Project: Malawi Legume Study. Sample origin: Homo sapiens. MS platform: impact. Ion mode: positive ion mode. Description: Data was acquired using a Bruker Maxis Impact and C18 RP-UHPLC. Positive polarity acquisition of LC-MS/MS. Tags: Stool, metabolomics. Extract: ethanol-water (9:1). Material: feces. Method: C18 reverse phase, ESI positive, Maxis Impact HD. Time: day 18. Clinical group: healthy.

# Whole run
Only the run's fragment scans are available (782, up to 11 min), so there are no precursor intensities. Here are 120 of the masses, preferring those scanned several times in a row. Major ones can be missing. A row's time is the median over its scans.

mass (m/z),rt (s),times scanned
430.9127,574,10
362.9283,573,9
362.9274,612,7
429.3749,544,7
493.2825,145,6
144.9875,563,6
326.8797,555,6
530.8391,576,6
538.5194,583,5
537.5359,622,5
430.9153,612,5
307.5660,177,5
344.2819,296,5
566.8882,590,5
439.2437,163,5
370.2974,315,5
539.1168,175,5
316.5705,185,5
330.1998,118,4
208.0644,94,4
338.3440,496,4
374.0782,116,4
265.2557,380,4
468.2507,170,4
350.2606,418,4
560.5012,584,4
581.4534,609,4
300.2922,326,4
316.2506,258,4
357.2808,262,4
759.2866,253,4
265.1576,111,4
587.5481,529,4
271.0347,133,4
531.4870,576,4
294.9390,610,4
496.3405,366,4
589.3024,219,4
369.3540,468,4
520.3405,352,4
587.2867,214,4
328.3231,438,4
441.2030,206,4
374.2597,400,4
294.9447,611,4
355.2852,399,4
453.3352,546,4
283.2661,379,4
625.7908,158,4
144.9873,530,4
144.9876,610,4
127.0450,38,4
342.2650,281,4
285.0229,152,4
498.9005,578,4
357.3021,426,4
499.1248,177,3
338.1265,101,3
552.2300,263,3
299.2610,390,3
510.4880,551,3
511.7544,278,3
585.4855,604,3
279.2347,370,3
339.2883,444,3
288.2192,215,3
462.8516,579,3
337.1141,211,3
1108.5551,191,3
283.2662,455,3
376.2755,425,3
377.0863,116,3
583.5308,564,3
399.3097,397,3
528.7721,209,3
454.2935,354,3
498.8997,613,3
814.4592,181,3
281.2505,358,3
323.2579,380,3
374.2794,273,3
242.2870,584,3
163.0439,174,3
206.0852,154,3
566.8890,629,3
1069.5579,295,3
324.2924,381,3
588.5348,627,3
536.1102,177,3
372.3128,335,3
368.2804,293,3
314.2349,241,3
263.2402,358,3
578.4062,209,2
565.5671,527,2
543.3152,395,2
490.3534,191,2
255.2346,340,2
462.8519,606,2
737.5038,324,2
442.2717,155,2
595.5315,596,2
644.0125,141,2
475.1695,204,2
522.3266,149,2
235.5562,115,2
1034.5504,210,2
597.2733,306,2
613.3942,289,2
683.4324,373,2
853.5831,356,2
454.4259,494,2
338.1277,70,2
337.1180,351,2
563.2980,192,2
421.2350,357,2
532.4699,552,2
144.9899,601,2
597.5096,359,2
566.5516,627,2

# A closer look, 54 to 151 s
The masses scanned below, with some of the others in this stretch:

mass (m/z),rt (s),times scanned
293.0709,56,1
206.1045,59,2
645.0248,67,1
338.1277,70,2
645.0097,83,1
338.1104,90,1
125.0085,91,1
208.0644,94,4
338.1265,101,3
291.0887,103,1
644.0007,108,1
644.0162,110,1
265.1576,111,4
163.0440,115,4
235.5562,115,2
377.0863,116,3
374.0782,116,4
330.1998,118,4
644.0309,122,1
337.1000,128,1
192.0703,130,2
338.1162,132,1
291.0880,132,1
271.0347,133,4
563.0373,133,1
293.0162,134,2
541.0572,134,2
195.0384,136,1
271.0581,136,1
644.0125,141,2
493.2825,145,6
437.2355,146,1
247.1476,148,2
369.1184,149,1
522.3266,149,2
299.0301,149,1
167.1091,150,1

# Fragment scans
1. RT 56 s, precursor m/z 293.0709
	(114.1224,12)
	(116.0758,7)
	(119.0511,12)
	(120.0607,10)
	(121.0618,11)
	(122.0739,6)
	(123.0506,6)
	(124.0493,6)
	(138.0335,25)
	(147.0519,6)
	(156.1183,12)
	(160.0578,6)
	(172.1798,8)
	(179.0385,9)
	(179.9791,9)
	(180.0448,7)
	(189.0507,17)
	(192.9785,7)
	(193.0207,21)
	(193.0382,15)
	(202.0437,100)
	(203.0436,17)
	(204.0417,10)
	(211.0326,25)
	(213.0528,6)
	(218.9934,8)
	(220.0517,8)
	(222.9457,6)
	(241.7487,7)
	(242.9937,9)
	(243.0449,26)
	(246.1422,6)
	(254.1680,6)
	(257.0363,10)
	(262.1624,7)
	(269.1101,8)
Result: Tentative formulas, best first: C12H13N4O3S+, score 0.30.

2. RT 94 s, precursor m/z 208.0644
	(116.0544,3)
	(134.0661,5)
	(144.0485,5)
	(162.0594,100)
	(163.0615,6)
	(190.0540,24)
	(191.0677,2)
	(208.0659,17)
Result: C7H14NO4S+; most likely C7H13NO4S as [M+H]+. No structure assigned. A better scan would help confirm this. Estimated probability 0.83.
Annotated peaks:
- m/z 144.0485 C6H10NOS+
- m/z 162.0594 C6H12NO2S+
- m/z 190.0540 C7H12NO3S+
- m/z 208.0659 precursor

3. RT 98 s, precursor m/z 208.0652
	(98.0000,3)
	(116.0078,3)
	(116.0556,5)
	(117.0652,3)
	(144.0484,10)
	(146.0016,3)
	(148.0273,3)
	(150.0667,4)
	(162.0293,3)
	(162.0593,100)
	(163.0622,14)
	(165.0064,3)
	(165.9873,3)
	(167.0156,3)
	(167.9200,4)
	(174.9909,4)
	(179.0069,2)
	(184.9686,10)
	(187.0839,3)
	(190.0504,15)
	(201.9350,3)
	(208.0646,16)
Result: C7H14NO4S+; most likely C7H13NO4S as [M+H]+. No structure assigned. A better scan would help confirm this. Estimated probability 0.75.
Annotated peaks:
- m/z 144.0484 C6H10NOS+
- m/z 162.0593 C6H12NO2S+
- m/z 208.0646 precursor

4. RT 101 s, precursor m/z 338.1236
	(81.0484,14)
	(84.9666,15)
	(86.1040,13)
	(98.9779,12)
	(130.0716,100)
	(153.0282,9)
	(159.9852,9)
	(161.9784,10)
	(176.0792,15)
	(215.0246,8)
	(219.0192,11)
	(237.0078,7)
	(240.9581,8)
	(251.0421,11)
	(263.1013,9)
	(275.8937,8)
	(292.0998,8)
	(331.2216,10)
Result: Ion formula probably C16H20NO7+. A better scan would help confirm this.

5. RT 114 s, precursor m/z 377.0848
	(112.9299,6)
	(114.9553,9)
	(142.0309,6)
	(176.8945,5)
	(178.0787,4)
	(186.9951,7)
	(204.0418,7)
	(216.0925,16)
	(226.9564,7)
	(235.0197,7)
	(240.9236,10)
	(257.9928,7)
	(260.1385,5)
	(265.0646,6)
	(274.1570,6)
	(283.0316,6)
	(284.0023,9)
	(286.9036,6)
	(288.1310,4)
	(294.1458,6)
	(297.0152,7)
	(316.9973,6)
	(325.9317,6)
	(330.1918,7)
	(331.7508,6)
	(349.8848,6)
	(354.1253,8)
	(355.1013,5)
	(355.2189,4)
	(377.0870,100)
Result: Ion formula probably C16H18NaO9+. A better scan would help confirm this.

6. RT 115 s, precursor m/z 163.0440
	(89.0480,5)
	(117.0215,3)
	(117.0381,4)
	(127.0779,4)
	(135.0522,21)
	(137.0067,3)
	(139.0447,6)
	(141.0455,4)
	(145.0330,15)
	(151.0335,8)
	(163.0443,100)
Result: Losses from the precursor: H2O to 145.0330, CH2O2 to 117.0381.

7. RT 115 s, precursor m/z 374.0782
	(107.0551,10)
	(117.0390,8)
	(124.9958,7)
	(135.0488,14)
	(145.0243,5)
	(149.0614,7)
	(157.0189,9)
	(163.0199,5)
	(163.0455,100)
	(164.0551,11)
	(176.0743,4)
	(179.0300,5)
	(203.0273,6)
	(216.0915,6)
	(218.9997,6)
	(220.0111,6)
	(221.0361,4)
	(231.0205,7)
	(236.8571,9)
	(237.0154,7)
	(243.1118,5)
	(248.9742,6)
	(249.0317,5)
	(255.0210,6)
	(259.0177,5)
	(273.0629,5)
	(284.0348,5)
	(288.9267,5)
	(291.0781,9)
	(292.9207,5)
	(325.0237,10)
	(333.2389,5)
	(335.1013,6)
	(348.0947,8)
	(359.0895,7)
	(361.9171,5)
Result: Tentative formulas, best first: C15H15F3N3O3S+, score 0.90. The first would be C15H14F3N3O3S as [M+H]+. If C15H15F3N3O3S+: fragments: 325.0237 C14H8F3N2O2S+, 284.0348 C13H9F3NOS+, 273.0629 C15H8F3N2+, 255.0210 C11H6F3N2S+, 216.0915 C12H11FN3+, 176.0743 C7H14NO2S+, 164.0551 C6H11FNOS+, 149.0614 C6H10FO3+, 124.9958 C2F3N2O+.

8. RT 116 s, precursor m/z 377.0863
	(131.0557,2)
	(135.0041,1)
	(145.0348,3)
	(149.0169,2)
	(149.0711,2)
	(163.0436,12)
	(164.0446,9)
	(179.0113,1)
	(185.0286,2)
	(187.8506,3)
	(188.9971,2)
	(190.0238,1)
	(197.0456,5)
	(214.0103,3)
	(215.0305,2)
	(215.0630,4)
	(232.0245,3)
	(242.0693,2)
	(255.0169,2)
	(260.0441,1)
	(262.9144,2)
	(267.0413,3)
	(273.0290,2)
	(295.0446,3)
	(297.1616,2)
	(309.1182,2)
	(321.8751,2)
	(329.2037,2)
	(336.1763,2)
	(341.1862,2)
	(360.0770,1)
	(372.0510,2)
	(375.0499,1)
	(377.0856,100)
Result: The ion is C16H18NaO9+. This ion alone may not settle the call.

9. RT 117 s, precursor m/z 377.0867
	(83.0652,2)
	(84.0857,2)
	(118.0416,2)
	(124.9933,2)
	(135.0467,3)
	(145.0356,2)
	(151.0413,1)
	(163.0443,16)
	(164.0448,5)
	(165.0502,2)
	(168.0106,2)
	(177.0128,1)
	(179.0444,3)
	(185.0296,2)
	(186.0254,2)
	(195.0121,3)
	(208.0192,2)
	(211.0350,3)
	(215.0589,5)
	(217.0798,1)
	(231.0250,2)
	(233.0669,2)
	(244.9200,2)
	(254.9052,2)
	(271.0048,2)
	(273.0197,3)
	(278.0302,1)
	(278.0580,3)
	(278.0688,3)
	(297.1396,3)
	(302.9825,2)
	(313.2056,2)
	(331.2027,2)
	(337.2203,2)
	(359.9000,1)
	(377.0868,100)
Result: The ion is C16H18NaO9+. This ion alone may not settle the call.

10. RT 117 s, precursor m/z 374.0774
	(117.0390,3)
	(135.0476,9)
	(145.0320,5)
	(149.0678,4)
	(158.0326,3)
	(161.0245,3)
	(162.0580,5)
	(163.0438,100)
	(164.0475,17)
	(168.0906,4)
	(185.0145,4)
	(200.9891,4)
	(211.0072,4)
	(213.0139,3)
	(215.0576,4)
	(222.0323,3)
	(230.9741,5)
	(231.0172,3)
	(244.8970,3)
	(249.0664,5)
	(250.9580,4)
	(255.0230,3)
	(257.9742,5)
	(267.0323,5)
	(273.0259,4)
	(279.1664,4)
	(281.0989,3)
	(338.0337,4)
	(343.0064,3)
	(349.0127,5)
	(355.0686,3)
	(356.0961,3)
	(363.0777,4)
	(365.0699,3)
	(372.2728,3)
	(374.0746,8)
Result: Unknown.

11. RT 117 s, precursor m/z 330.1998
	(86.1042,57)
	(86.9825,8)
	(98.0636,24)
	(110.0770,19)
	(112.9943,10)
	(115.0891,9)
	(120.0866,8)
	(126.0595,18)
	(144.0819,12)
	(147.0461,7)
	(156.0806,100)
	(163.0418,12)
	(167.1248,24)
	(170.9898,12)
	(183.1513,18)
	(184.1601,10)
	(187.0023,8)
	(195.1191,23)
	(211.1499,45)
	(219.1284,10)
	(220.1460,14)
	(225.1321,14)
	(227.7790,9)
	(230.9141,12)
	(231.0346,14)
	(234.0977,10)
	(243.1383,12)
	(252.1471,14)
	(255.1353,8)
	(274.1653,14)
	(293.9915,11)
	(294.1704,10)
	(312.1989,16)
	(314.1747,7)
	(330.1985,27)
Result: By mass alone: 156.0806 C11H10N+, 144.0819 C10H10N+.

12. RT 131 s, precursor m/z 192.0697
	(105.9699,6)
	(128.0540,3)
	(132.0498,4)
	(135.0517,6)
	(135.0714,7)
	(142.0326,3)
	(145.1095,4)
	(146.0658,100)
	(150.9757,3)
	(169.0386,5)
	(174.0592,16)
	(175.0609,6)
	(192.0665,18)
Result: Ion formula probably C7H14NO3S+. A better scan would help confirm this.

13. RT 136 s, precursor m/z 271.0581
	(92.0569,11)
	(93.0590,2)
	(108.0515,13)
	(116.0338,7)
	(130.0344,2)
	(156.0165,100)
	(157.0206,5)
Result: Ion formula probably C13H12NaO5+. This ion alone may not settle the call. Some main peaks are unassigned, so the spectrum may be mixed.

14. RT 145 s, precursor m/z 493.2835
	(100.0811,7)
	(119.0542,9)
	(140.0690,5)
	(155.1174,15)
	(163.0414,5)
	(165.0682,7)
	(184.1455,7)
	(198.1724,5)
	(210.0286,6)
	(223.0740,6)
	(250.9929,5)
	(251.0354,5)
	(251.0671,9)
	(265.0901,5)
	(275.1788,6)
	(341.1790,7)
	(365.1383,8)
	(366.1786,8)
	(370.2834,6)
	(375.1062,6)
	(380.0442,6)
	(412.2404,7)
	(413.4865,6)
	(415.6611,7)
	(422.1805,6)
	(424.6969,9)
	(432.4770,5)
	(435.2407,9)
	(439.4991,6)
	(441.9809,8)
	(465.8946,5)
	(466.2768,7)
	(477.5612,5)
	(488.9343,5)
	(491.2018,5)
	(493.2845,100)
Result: Ion formula probably C28H37N4O4+. A better scan would help confirm this.

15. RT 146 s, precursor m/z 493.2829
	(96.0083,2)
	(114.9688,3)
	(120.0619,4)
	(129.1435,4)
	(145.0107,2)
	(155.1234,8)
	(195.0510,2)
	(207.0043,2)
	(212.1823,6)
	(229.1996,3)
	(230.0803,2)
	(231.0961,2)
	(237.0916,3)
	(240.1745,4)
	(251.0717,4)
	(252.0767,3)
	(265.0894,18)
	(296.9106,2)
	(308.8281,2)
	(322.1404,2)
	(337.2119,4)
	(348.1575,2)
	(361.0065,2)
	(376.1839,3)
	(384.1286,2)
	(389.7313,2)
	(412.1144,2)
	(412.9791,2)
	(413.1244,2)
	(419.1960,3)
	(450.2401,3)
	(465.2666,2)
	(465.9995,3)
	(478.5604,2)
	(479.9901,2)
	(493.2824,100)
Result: [M+H]+ of C28H36N4O4; a weak lead is O=C1C2c3cc(ccc3OC2c2ccc(O)cc2)C2CC(O)=NCCCN1CCCCNCCCN2 or something close to it. A better scan would help confirm this. Estimated probability 0.51.
Annotated peaks:
- m/z 96.0083 C4H2NO2+
- m/z 195.0510 C7H7N4O3+
- m/z 230.0803 C13H12NO3+
- m/z 237.0916 C16H13O2+
- m/z 240.1745 C17H22N+
- m/z 251.0717 C16H11O3+
- m/z 252.0767 C14H10N3O2+
- m/z 337.2119 C18H29N2O4+
- m/z 348.1575 C22H22NO3+
- m/z 376.1839 C26H22N3+
- m/z 419.1960 C25H27N2O4+
- m/z 450.2401 C26H32N3O4+
- m/z 493.2824 precursor
Ranked candidates for C28H36N4O4 [M+H]+:
- O=C1C2c3cc(ccc3OC2c2ccc(O)cc2)C2CC(O)=NCCCN1CCCCNCCCN2 34%
- O=C1CC2NCCCNCCCCN(CCCN1)C(=O)C1c3c(cccc32)OC1c1ccc(O)cc1 10%
- O=C1CC2NCCCNCCCCN(CCCN1)C(=O)C=Cc1ccc(O)c(c1)Oc1ccc2cc1 5%
- none of these 51%

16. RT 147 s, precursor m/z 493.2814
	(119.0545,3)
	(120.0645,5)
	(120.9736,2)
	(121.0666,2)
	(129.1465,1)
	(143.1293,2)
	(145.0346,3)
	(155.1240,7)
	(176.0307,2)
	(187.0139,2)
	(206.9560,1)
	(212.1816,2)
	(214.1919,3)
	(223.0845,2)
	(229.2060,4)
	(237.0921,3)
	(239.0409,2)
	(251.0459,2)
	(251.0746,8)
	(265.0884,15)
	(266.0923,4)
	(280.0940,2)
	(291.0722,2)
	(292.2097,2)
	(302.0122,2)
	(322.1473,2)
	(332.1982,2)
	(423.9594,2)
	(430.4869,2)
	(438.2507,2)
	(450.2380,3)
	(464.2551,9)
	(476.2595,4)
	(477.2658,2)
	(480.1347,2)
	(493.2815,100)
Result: [M+H]+ of C28H36N4O4; a weak lead is O=C1C2c3cc(ccc3OC2c2ccc(O)cc2)C2CC(O)=NCCCN1CCCCNCCCN2 or something close to it. A better scan would help confirm this. Estimated probability 0.51.
Annotated peaks:
- m/z 143.1293 C6H15N4+
- m/z 214.1919 C11H24N3O+
- m/z 237.0921 C16H13O2+
- m/z 332.1982 C18H26N3O3+
- m/z 450.2380 C26H32N3O4+
- m/z 464.2551 C27H34N3O4+
- m/z 493.2815 precursor
Ranked candidates for C28H36N4O4 [M+H]+:
- O=C1C2c3cc(ccc3OC2c2ccc(O)cc2)C2CC(O)=NCCCN1CCCCNCCCN2 38%
- O=C1CC2NCCCNCCCCN(CCCN1)C(=O)C1c3c(cccc32)OC1c1ccc(O)cc1 11%
- O=C1CC2NCCCNCCCCN(CCCN1)C(=O)C=Cc1ccc(O)c(c1)Oc1ccc2cc1 5%
- none of these 46%

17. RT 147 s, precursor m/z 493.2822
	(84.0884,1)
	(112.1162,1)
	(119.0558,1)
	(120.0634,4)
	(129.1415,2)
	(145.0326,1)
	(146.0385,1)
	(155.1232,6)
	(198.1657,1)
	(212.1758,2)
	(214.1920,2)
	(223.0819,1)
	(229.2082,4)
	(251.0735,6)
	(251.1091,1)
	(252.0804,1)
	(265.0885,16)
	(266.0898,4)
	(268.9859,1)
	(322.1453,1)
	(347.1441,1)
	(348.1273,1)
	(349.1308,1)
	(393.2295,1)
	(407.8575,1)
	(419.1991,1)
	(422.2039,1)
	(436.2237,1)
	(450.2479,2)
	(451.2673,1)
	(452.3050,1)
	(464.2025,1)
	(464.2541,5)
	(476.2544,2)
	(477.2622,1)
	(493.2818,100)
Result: C28H37N4O4+; most likely C28H36N4O4 as [M+H]+. No structure assigned. Estimated probability 0.86.
Annotated peaks:
- m/z 212.1758 C11H22N3O+
- m/z 214.1920 C11H24N3O+
- m/z 223.0819 C9H11N4O3+
- m/z 252.0804 C19H10N+
- m/z 322.1453 C20H20NO3+
- m/z 349.1308 C19H17N4O3+
- m/z 393.2295 C23H29N4O2+
- m/z 419.1991 C25H27N2O4+
- m/z 436.2237 C25H30N3O4+
- m/z 451.2673 C26H35N4O3+
- m/z 464.2541 C27H34N3O4+
- m/z 476.2544 C28H34N3O4+
- m/z 493.2818 precursor
Ranked candidates for C28H36N4O4 [M+H]+:
- O=C1C2c3cc(ccc3OC2c2ccc(O)cc2)C2CC(O)=NCCCN1CCCCNCCCN2 27%
- O=C1CC2NCCCNCCCCN(CCCN1)C(=O)C=Cc1ccc(O)c(c1)Oc1ccc2cc1 15%
- O=C1CC2NCCCNCCCCN(CCCN1)C(=O)C1c3c(cccc32)OC1c1ccc(O)cc1 14%
- none of these 44%

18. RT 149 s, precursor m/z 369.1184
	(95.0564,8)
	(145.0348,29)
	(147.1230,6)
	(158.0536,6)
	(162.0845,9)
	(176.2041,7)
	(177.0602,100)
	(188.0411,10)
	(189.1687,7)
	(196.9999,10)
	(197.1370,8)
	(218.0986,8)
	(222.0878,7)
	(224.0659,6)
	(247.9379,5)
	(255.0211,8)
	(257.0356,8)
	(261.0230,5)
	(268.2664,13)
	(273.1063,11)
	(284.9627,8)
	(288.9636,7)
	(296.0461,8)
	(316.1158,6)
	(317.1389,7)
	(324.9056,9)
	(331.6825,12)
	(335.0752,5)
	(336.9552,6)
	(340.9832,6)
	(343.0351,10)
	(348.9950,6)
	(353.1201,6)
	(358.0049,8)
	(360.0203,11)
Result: Ion formula probably C17H21O9+. A better scan would help confirm this.

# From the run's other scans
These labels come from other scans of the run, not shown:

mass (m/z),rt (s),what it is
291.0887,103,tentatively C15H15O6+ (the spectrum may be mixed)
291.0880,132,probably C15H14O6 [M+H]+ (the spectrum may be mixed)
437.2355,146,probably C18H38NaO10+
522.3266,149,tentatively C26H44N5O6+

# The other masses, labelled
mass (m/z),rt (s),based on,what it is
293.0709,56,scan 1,no label
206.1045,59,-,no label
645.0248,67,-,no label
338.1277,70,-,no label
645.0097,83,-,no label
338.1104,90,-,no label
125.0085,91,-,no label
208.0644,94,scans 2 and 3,probably C7H13NO4S [M+H]+
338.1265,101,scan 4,tentatively C16H20NO7+
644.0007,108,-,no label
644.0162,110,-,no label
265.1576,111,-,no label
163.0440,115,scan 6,no label
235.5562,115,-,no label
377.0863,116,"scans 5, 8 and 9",tentatively C16H18NaO9+
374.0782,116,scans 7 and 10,no label
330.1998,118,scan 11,no label
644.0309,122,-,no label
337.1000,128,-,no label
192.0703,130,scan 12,tentatively C7H14NO3S+
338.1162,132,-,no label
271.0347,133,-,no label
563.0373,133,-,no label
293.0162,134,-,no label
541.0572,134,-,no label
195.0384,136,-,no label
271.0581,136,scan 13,tentatively C13H12NaO5+ (the spectrum may be mixed)
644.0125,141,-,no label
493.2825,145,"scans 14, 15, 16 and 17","tentatively O=C1C2c3cc(ccc3OC2c2ccc(O)cc2)C2CC(O)=NCCCN1CCCCNCCCN2 or an isomer, C28H36N4O4 [M+H]+"
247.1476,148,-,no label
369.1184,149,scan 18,tentatively C17H21O9+
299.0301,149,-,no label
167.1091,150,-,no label